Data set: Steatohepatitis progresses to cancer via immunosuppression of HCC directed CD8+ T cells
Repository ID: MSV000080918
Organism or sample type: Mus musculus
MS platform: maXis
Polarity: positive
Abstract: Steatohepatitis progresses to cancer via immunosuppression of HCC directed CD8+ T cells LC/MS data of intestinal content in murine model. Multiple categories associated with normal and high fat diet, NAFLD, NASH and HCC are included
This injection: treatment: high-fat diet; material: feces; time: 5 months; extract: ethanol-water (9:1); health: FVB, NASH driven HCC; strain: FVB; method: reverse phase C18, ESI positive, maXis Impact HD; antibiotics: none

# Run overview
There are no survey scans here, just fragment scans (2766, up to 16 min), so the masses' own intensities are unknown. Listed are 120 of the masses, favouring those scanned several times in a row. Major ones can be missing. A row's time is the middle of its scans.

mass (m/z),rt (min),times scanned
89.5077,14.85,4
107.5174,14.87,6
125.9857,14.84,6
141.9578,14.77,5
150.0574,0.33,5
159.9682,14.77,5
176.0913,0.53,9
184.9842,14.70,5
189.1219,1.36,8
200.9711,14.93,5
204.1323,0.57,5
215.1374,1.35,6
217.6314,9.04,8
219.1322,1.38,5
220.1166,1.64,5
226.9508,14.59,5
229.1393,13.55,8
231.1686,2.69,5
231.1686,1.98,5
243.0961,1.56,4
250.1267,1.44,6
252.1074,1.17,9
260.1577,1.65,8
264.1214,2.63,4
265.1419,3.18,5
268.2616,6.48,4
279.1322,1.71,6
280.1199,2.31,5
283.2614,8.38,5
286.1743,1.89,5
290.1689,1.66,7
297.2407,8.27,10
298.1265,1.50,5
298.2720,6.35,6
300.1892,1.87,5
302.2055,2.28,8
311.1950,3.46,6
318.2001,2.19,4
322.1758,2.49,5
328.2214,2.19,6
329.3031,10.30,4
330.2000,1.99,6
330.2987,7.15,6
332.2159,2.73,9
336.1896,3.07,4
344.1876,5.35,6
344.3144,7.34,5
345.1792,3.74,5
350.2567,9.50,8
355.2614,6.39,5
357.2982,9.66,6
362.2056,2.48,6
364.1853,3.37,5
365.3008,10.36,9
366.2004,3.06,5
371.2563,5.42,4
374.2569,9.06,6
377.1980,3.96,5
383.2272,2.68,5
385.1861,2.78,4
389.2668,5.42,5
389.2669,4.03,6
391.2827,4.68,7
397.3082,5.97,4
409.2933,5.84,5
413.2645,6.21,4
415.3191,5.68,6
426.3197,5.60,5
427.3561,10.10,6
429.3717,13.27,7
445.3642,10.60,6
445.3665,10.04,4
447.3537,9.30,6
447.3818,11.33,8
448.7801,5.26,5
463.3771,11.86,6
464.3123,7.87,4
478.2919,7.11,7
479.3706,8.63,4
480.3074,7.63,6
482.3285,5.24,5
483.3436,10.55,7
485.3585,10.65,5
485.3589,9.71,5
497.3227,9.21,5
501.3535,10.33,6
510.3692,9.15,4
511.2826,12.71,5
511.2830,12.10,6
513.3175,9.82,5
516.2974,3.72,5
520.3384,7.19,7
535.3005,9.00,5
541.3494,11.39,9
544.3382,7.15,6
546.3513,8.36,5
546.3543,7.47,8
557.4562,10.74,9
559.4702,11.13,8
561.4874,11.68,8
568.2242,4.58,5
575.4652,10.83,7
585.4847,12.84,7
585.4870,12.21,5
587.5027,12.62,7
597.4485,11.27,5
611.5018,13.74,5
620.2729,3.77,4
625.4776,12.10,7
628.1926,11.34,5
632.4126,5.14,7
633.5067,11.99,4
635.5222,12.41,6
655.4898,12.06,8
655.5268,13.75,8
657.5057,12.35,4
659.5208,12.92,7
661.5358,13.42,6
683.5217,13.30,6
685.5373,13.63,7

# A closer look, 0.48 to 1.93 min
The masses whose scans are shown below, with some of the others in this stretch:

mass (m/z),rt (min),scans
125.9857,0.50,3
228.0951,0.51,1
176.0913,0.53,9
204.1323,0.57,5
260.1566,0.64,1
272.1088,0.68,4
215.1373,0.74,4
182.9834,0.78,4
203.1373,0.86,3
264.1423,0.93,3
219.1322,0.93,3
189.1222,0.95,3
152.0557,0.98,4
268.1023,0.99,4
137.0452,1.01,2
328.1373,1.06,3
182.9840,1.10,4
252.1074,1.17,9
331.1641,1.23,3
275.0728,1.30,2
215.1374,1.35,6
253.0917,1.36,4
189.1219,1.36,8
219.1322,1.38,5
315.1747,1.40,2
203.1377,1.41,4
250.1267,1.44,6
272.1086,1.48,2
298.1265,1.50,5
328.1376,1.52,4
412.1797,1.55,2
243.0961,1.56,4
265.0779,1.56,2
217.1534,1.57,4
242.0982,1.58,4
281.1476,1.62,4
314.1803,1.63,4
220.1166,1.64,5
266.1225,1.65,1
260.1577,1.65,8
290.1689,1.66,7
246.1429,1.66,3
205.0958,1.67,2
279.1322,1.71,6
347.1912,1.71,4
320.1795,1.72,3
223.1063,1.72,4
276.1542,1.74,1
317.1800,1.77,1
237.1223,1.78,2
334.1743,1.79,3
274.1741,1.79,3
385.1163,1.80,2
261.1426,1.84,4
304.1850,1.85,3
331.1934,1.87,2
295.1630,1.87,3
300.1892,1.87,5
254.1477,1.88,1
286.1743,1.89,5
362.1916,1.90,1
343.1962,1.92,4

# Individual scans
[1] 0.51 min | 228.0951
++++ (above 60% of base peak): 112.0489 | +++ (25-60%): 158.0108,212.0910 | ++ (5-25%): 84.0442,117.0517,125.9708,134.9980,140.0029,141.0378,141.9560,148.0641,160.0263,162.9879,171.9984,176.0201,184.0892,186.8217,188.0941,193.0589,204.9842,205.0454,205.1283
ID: Tentative composition C9H14N3O4+. This scan alone may not settle the call.

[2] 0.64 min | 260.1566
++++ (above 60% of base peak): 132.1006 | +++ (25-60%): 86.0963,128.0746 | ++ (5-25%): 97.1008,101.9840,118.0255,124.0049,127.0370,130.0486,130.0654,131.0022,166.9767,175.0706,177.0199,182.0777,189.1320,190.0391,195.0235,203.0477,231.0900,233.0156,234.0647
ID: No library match. No formula scored well. Low-mass fragments fit 86.0963 C5H12N+.

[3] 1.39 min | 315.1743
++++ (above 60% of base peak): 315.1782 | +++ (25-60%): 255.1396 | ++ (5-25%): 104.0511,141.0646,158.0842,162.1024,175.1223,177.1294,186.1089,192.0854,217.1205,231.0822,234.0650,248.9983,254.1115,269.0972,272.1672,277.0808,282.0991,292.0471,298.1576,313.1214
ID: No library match. No formula scored well. Mass differences fit HNCO to 272.1672.

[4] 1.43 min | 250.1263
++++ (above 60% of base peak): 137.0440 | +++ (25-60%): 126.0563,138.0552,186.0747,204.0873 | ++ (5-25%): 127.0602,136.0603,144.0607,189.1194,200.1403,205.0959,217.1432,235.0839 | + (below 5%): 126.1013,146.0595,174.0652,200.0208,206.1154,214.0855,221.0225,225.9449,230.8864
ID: Tentatively CCOC1OC(CO)C(O)C(O)C1NC(C)=O (C10H19NO6, [M+H]+). Class: Organooxygen compounds.
Chance of each structure for C10H19NO6 [M+H]+:
- CCOC1OC(CO)C(O)C(O)C1NC(C)=O: 0.63
- COC1OC(CO)C(O)C(OC)C1NC(C)=O: 0.03
- something else: 0.34

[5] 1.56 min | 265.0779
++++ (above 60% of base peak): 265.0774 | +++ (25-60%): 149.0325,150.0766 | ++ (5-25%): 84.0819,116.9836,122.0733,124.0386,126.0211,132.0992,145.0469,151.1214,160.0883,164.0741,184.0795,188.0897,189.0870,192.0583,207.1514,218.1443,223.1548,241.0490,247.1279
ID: Likely formula C10H14N2O5 ([M+Na]+, ion C10H14N2NaO5+). This ion alone may not settle the call.

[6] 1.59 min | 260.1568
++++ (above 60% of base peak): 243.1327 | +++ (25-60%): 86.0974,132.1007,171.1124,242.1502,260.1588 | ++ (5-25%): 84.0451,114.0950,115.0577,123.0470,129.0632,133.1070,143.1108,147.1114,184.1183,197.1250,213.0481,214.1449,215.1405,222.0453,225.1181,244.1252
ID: Tentative composition C11H22N3O4+. This scan alone may not settle the call.
Chance of each structure:
- CC(C)CC(NC(=O)CCC(N)C(N)=O)C(=O)O as [M+H]+ (in silico): 0.05
- Pyroglutamylleucine, CC(C)CC(NC(=O)C1CCC(=O)N1)C(=O)O as [M+NH4]+: 0.04
- Gln-Leu, CC(C)CC(NC(=O)C(N)CCC(N)=O)C(=O)O as [M+H]+: 0.03
- something else: 0.88

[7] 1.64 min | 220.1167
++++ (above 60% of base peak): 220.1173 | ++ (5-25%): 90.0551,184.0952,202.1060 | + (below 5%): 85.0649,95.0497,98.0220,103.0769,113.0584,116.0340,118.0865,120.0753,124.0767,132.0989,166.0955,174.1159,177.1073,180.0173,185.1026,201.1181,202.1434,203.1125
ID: C9H17NO5, [M+H]+: pantothenic acid or an isomer (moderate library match). CC(C)(CO)C(O)C(=O)NCCC(=O)O

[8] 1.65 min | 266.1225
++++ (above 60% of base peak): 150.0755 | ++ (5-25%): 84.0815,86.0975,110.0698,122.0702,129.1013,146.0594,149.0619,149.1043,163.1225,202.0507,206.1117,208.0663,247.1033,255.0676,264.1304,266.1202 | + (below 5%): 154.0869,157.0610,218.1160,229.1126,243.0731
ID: Likely formula C11H15N5O3 ([M+H]+, ion C11H16N5O3+). This scan alone may not settle the call.
Chance of each structure for C11H15N5O3 [M+H]+:
- N6-Methyl-deoxyadenosine, CNc1ncnc2c1ncn2C1CC(O)C(CO)O1: 0.25
- 2-(hydroxymethyl)-5-(6-imino-3-methylpurin-9-yl)oxolan-3-ol, Cn1cnc(=N)c2ncn(C3CC(O)C(CO)O3)c21: 0.10
- 2-(hydroxymethyl)-5-(6-imino-1-methylpurin-9-yl)oxolan-3-ol, Cn1cnc2c(ncn2C2CC(O)C(CO)O2)c1=N: 0.07
- something else: 0.58

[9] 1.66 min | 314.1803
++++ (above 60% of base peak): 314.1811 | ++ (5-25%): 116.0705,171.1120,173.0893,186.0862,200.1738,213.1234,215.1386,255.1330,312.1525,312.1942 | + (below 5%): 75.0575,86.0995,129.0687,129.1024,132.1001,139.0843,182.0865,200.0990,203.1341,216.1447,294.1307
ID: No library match. No formula scored well. Low-mass fragments fit 116.0705 C5H10NO2+.

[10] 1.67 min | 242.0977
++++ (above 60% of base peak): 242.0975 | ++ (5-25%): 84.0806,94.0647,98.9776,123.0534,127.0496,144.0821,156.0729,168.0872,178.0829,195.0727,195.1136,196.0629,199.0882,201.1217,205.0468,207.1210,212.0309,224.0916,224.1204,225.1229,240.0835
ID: Elutes with scan 7, and the two masses fit one molecule, C9H17NO5, as [M+H]+ there and [M+Na]+ here. That would make the ion C9H17NNaO5+.

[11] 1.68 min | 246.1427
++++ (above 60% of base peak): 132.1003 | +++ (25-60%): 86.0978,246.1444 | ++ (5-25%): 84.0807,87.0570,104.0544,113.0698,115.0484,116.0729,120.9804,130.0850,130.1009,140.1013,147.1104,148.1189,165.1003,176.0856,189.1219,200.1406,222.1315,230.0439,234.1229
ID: Likely formula C10H19N3O4 ([M+H]+, ion C10H20N3O4+). This scan alone may not settle the call.
Chance of each structure for C10H19N3O4 [M+H]+:
- Gly-Gly-Ile, CCC(C)C(NC(=O)CNC(=O)CN)C(=O)O: 0.12
- Gly-Gly-Leu, CC(C)CC(NC(=O)CNC(=O)CN)C(=O)O: 0.04
- 2-[[2-[(2-aminoacetyl)amino]acetyl]amino]hexanoic acid, CCCCC(NC(=O)CNC(=O)CN)C(=O)O: 0.03
- something else: 0.81

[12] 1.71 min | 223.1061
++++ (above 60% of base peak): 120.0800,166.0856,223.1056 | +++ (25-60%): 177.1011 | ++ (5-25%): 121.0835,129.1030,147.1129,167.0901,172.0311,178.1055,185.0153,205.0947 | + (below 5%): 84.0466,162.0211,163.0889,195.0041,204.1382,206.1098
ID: [M+H]+ of C11H14N2O3; probably Glycyl-phenylalanine, NCC(=O)NC(Cc1ccccc1)C(=O)O or a near isomer. Class: Carboxylic acids and derivatives.

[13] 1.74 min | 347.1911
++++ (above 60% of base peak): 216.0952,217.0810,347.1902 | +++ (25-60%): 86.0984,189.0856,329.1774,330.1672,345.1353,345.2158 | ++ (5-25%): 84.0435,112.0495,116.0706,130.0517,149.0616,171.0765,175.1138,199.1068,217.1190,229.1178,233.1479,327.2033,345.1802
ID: Tentative composition C14H27N4O6+.
Chance of each structure for C14H26N4O6 [M+H]+:
- Gln-Ser-Leu, CC(C)CC(NC(=O)C(CO)NC(=O)C(N)CCC(N)=O)C(=O)O: 0.07
- Leu-Gln-Ser, CC(C)CC(N)C(=O)NC(CCC(N)=O)C(=O)NC(CO)C(=O)O: 0.05
- Ser-Gln-Leu, CC(C)CC(NC(=O)C(CCC(N)=O)NC(=O)C(N)CO)C(=O)O: 0.05
- CC(C)CC(NC(=O)C(CCN)NC(=O)C(N)CC(=O)O)C(=O)O (in silico): 0.03
- something else: 0.80

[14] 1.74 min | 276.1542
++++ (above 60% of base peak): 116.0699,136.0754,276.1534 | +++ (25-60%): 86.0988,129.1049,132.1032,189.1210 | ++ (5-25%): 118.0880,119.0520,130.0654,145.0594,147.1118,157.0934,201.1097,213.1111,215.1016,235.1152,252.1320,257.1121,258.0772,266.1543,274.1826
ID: Tentative composition C11H22N3O5+. This scan alone may not settle the call.

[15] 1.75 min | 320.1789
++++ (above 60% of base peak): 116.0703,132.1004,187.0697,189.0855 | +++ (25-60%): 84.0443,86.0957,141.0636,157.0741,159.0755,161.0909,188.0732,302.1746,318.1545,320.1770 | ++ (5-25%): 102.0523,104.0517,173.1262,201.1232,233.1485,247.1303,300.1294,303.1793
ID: Likely formula C13H25N3O6 ([M+H]+, ion C13H26N3O6+). This scan alone may not settle the call.

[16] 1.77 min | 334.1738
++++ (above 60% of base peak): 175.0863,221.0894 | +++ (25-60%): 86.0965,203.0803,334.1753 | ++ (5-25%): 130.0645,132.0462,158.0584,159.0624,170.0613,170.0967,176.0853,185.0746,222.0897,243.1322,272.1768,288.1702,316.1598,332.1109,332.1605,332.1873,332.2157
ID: Likely formula C17H23N3O4 ([M+H]+, ion C17H24N3O4+). This scan alone may not settle the call.

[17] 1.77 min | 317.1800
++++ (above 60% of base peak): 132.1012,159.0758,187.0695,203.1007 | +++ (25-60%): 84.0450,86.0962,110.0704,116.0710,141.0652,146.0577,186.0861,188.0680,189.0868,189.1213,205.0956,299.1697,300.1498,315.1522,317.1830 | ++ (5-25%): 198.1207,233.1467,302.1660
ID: Likely formula C13H24N4O5 ([M+H]+, ion C13H25N4O5+). This scan alone may not settle the call.

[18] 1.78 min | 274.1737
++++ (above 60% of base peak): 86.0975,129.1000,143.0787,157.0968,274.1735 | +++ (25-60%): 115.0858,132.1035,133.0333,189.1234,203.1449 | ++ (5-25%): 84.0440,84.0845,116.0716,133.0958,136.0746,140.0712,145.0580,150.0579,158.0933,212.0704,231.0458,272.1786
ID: Likely formula C12H23N3O4 ([M+H]+, ion C12H24N3O4+). This scan alone may not settle the call.
Chance of each structure for C12H23N3O4 [M+H]+:
- Ala-Ala-Leu, CC(C)CC(NC(=O)C(C)NC(=O)C(C)N)C(=O)O: 0.28
- Ala-Ala-Ile, CCC(C)C(NC(=O)C(C)NC(=O)C(C)N)C(=O)O: 0.06
- something else: 0.66

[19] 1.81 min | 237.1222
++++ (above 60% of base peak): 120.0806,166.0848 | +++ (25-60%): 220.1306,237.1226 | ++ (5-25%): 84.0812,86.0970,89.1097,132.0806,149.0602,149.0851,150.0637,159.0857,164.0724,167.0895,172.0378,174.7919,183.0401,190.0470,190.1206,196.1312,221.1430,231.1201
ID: Likely formula C12H16N2O3 ([M+H]+, ion C12H17N2O3+).
Chance of each structure for C12H16N2O3 [M+H]+:
- beta-Ala-Phe, NCCC(=O)NC(Cc1ccccc1)C(=O)O: 0.16
- Ala-phe, CC(N)C(=O)NC(Cc1ccccc1)C(=O)O: 0.07
- something else: 0.77

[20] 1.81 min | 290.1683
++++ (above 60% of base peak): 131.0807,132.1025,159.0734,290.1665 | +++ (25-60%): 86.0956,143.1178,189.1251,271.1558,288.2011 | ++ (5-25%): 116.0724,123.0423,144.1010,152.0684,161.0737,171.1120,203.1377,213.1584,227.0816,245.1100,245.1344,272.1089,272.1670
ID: Likely formula C12H23N3O5 ([M+H]+, ion C12H24N3O5+). This scan alone may not settle the call.

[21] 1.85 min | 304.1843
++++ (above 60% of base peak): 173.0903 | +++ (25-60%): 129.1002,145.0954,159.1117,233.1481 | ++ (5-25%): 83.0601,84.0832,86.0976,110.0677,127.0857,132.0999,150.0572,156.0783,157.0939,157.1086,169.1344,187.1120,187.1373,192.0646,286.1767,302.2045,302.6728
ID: Tentative composition C13H26N3O5+. This scan alone may not settle the call.
Chance of each structure for C13H25N3O5 [M+H]+:
- Thr-Ala-Leu, CC(C)CC(NC(=O)C(C)NC(=O)C(N)C(C)O)C(=O)O: 0.09
- Thr-Ala-Ile, CCC(C)C(NC(=O)C(C)NC(=O)C(N)C(C)O)C(=O)O: 0.06
- something else: 0.85

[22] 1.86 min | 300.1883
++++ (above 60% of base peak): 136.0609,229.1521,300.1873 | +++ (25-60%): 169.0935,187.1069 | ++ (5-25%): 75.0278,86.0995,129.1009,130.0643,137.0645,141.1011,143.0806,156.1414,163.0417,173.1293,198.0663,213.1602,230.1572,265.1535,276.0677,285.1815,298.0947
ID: Tentative composition C14H26N3O4+. This scan alone may not settle the call.
Chance of each structure for C14H25N3O4 [M+H]+:
- Leu-Ala-Pro, CC(C)CC(N)C(=O)NC(C)C(=O)N1CCCC1C(=O)O: 0.13
- Ile-Pro-Ala, CCC(C)C(N)C(=O)N1CCCC1C(=O)NC(C)C(=O)O: 0.04
- Ile-Ala-Pro, CCC(C)C(N)C(=O)NC(C)C(=O)N1CCCC1C(=O)O: 0.04
- Leu-Pro-Ala, CC(C)CC(N)C(=O)N1CCCC1C(=O)NC(C)C(=O)O: 0.03
- something else: 0.76

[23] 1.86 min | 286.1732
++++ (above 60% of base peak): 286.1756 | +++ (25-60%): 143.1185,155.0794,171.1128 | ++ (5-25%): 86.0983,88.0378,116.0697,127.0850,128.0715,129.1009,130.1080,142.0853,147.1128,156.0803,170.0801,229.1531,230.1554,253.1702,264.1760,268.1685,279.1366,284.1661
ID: Tentative composition C13H24N3O4+. This scan alone may not settle the call.
Chance of each structure for C13H23N3O4 [M+H]+:
- CC(C)CC(N)C(=O)NCC(=O)N1CCCC1C(=O)O: 0.10
- Gly-Leu-Pro, CC(C)CC(NC(=O)CN)C(=O)N1CCCC1C(=O)O: 0.09
- something else: 0.81

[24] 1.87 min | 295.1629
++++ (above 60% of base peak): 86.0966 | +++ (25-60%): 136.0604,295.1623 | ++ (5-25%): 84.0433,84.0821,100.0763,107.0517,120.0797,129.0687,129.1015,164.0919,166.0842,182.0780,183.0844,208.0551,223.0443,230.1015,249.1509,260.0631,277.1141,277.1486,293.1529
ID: Likely formula C15H22N2O4 ([M+H]+, ion C15H23N2O4+). Class: Carboxylic acids and derivatives. This scan alone may not settle the call.

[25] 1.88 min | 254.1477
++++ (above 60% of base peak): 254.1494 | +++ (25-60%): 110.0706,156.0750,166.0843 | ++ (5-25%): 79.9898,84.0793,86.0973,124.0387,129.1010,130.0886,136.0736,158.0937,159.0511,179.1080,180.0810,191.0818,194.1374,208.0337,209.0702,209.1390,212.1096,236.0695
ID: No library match. Ranked ion formulas (unconfirmed): C12H20N3O3+ 0.49. Low-mass fragments fit 86.0973 C5H12N+, 84.0793 C5H10N+.

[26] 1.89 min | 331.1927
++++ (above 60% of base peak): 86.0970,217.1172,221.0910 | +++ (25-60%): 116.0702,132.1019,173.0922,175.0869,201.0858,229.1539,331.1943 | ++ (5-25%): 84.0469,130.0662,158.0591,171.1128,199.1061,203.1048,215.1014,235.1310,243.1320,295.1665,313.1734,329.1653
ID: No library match. No formula scored well. Low-mass fragments fit 116.0702 C5H10NO2+, 86.0970 C5H12N+.

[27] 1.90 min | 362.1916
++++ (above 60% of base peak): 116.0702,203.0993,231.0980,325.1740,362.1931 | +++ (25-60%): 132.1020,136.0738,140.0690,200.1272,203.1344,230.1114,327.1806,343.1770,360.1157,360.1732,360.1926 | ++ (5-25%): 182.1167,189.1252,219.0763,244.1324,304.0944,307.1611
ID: Likely formula C15H27N3O7 ([M+H]+, ion C15H28N3O7+). This scan alone may not settle the call.
Chance of each structure for C15H27N3O7 [M+H]+:
- Glu-Thr-Ile, CCC(C)C(NC(=O)C(NC(=O)C(N)CCC(=O)O)C(C)O)C(=O)O: 0.07
- Glu-Thr-Leu, CC(C)CC(NC(=O)C(NC(=O)C(N)CCC(=O)O)C(C)O)C(=O)O: 0.03
- something else: 0.90

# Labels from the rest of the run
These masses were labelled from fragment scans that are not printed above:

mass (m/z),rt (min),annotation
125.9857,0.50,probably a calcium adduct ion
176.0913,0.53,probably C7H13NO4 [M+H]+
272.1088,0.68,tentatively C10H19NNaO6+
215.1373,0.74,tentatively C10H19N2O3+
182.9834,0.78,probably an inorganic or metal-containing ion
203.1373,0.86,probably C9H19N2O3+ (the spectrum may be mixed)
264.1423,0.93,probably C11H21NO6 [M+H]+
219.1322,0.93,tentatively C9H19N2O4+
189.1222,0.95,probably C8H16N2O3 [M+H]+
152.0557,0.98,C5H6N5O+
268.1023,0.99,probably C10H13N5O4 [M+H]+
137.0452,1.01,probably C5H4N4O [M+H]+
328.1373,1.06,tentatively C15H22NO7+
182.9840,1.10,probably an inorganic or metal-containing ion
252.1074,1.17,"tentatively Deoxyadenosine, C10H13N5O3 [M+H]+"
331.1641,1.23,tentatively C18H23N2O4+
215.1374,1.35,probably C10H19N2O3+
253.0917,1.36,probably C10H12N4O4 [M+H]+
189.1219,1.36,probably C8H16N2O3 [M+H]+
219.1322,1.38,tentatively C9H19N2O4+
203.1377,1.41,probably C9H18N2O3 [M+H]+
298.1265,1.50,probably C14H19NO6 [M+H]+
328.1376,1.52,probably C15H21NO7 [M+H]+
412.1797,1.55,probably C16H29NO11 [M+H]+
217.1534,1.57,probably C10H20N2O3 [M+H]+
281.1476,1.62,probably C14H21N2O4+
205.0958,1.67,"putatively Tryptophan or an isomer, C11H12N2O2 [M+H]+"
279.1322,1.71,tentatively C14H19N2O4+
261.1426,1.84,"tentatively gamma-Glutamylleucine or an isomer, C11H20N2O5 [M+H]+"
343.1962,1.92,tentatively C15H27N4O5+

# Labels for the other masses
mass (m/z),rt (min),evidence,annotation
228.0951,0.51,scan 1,tentatively C9H14N3O4+
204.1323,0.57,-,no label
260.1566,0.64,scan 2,no label
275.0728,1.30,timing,probably [M+Na]+ of the molecule that gives 253.0917 (C10H12N4O4)
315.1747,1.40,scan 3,no label
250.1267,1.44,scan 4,"tentatively CCOC1OC(CO)C(O)C(O)C1NC(C)=O, C10H19NO6 [M+H]+"
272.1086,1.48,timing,probably [M+Na]+ of the molecule that gives 250.1267 (tentatively CCOC1OC(CO)C(O)C(O)C1NC(C)=O)
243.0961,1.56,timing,probably [M+H]+ of the molecule that gives 265.0779 (C10H14N2O5)
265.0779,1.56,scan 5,probably C10H14N2O5 [M+Na]+
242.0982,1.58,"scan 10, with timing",probably [M+Na]+ of the molecule that gives 220.1166 (tentatively pantothenic acid or an isomer)
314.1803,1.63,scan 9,no label
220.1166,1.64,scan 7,"tentatively pantothenic acid or an isomer, C9H17NO5 [M+H]+"
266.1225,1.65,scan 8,probably C11H15N5O3 [M+H]+
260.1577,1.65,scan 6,tentatively C11H22N3O4+
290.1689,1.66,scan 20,probably C12H23N3O5 [M+H]+
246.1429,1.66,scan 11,probably C10H19N3O4 [M+H]+
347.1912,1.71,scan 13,tentatively C14H27N4O6+
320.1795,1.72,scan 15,probably C13H25N3O6 [M+H]+
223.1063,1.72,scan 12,"likely Glycyl-phenylalanine or an isomer, C11H14N2O3 [M+H]+"
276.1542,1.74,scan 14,tentatively C11H22N3O5+
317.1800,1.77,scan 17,probably C13H24N4O5 [M+H]+
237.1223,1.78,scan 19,probably C12H16N2O3 [M+H]+
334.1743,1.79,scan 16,probably C17H23N3O4 [M+H]+
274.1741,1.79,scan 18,probably C12H23N3O4 [M+H]+
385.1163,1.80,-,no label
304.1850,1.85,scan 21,tentatively C13H26N3O5+
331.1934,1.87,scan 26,no label
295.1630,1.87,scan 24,probably C15H22N2O4 [M+H]+
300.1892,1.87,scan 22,tentatively C14H26N3O4+
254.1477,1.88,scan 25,no label
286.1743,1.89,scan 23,tentatively C13H24N3O4+
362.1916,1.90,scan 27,probably C15H27N3O7 [M+H]+

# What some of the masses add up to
- At 1.36 min, 2 masses probably come from one molecule, C10H12N4O4: 253.0917 [M+H]+ and 275.0728 [M+Na]+.
- At 1.44 min, 2 masses probably come from one molecule, tentatively CCOC1OC(CO)C(O)C(O)C1NC(C)=O (C10H19NO6): 250.1267 [M+H]+ and 272.1086 [M+Na]+.
- At 1.56 min, 2 masses probably come from one molecule, C10H14N2O5: 265.0779 [M+Na]+ and 243.0961 [M+H]+.
- At 1.64 min, 2 masses probably come from one molecule, tentatively pantothenic acid or an isomer (C9H17NO5): 220.1166 [M+H]+ and 242.0982 [M+Na]+.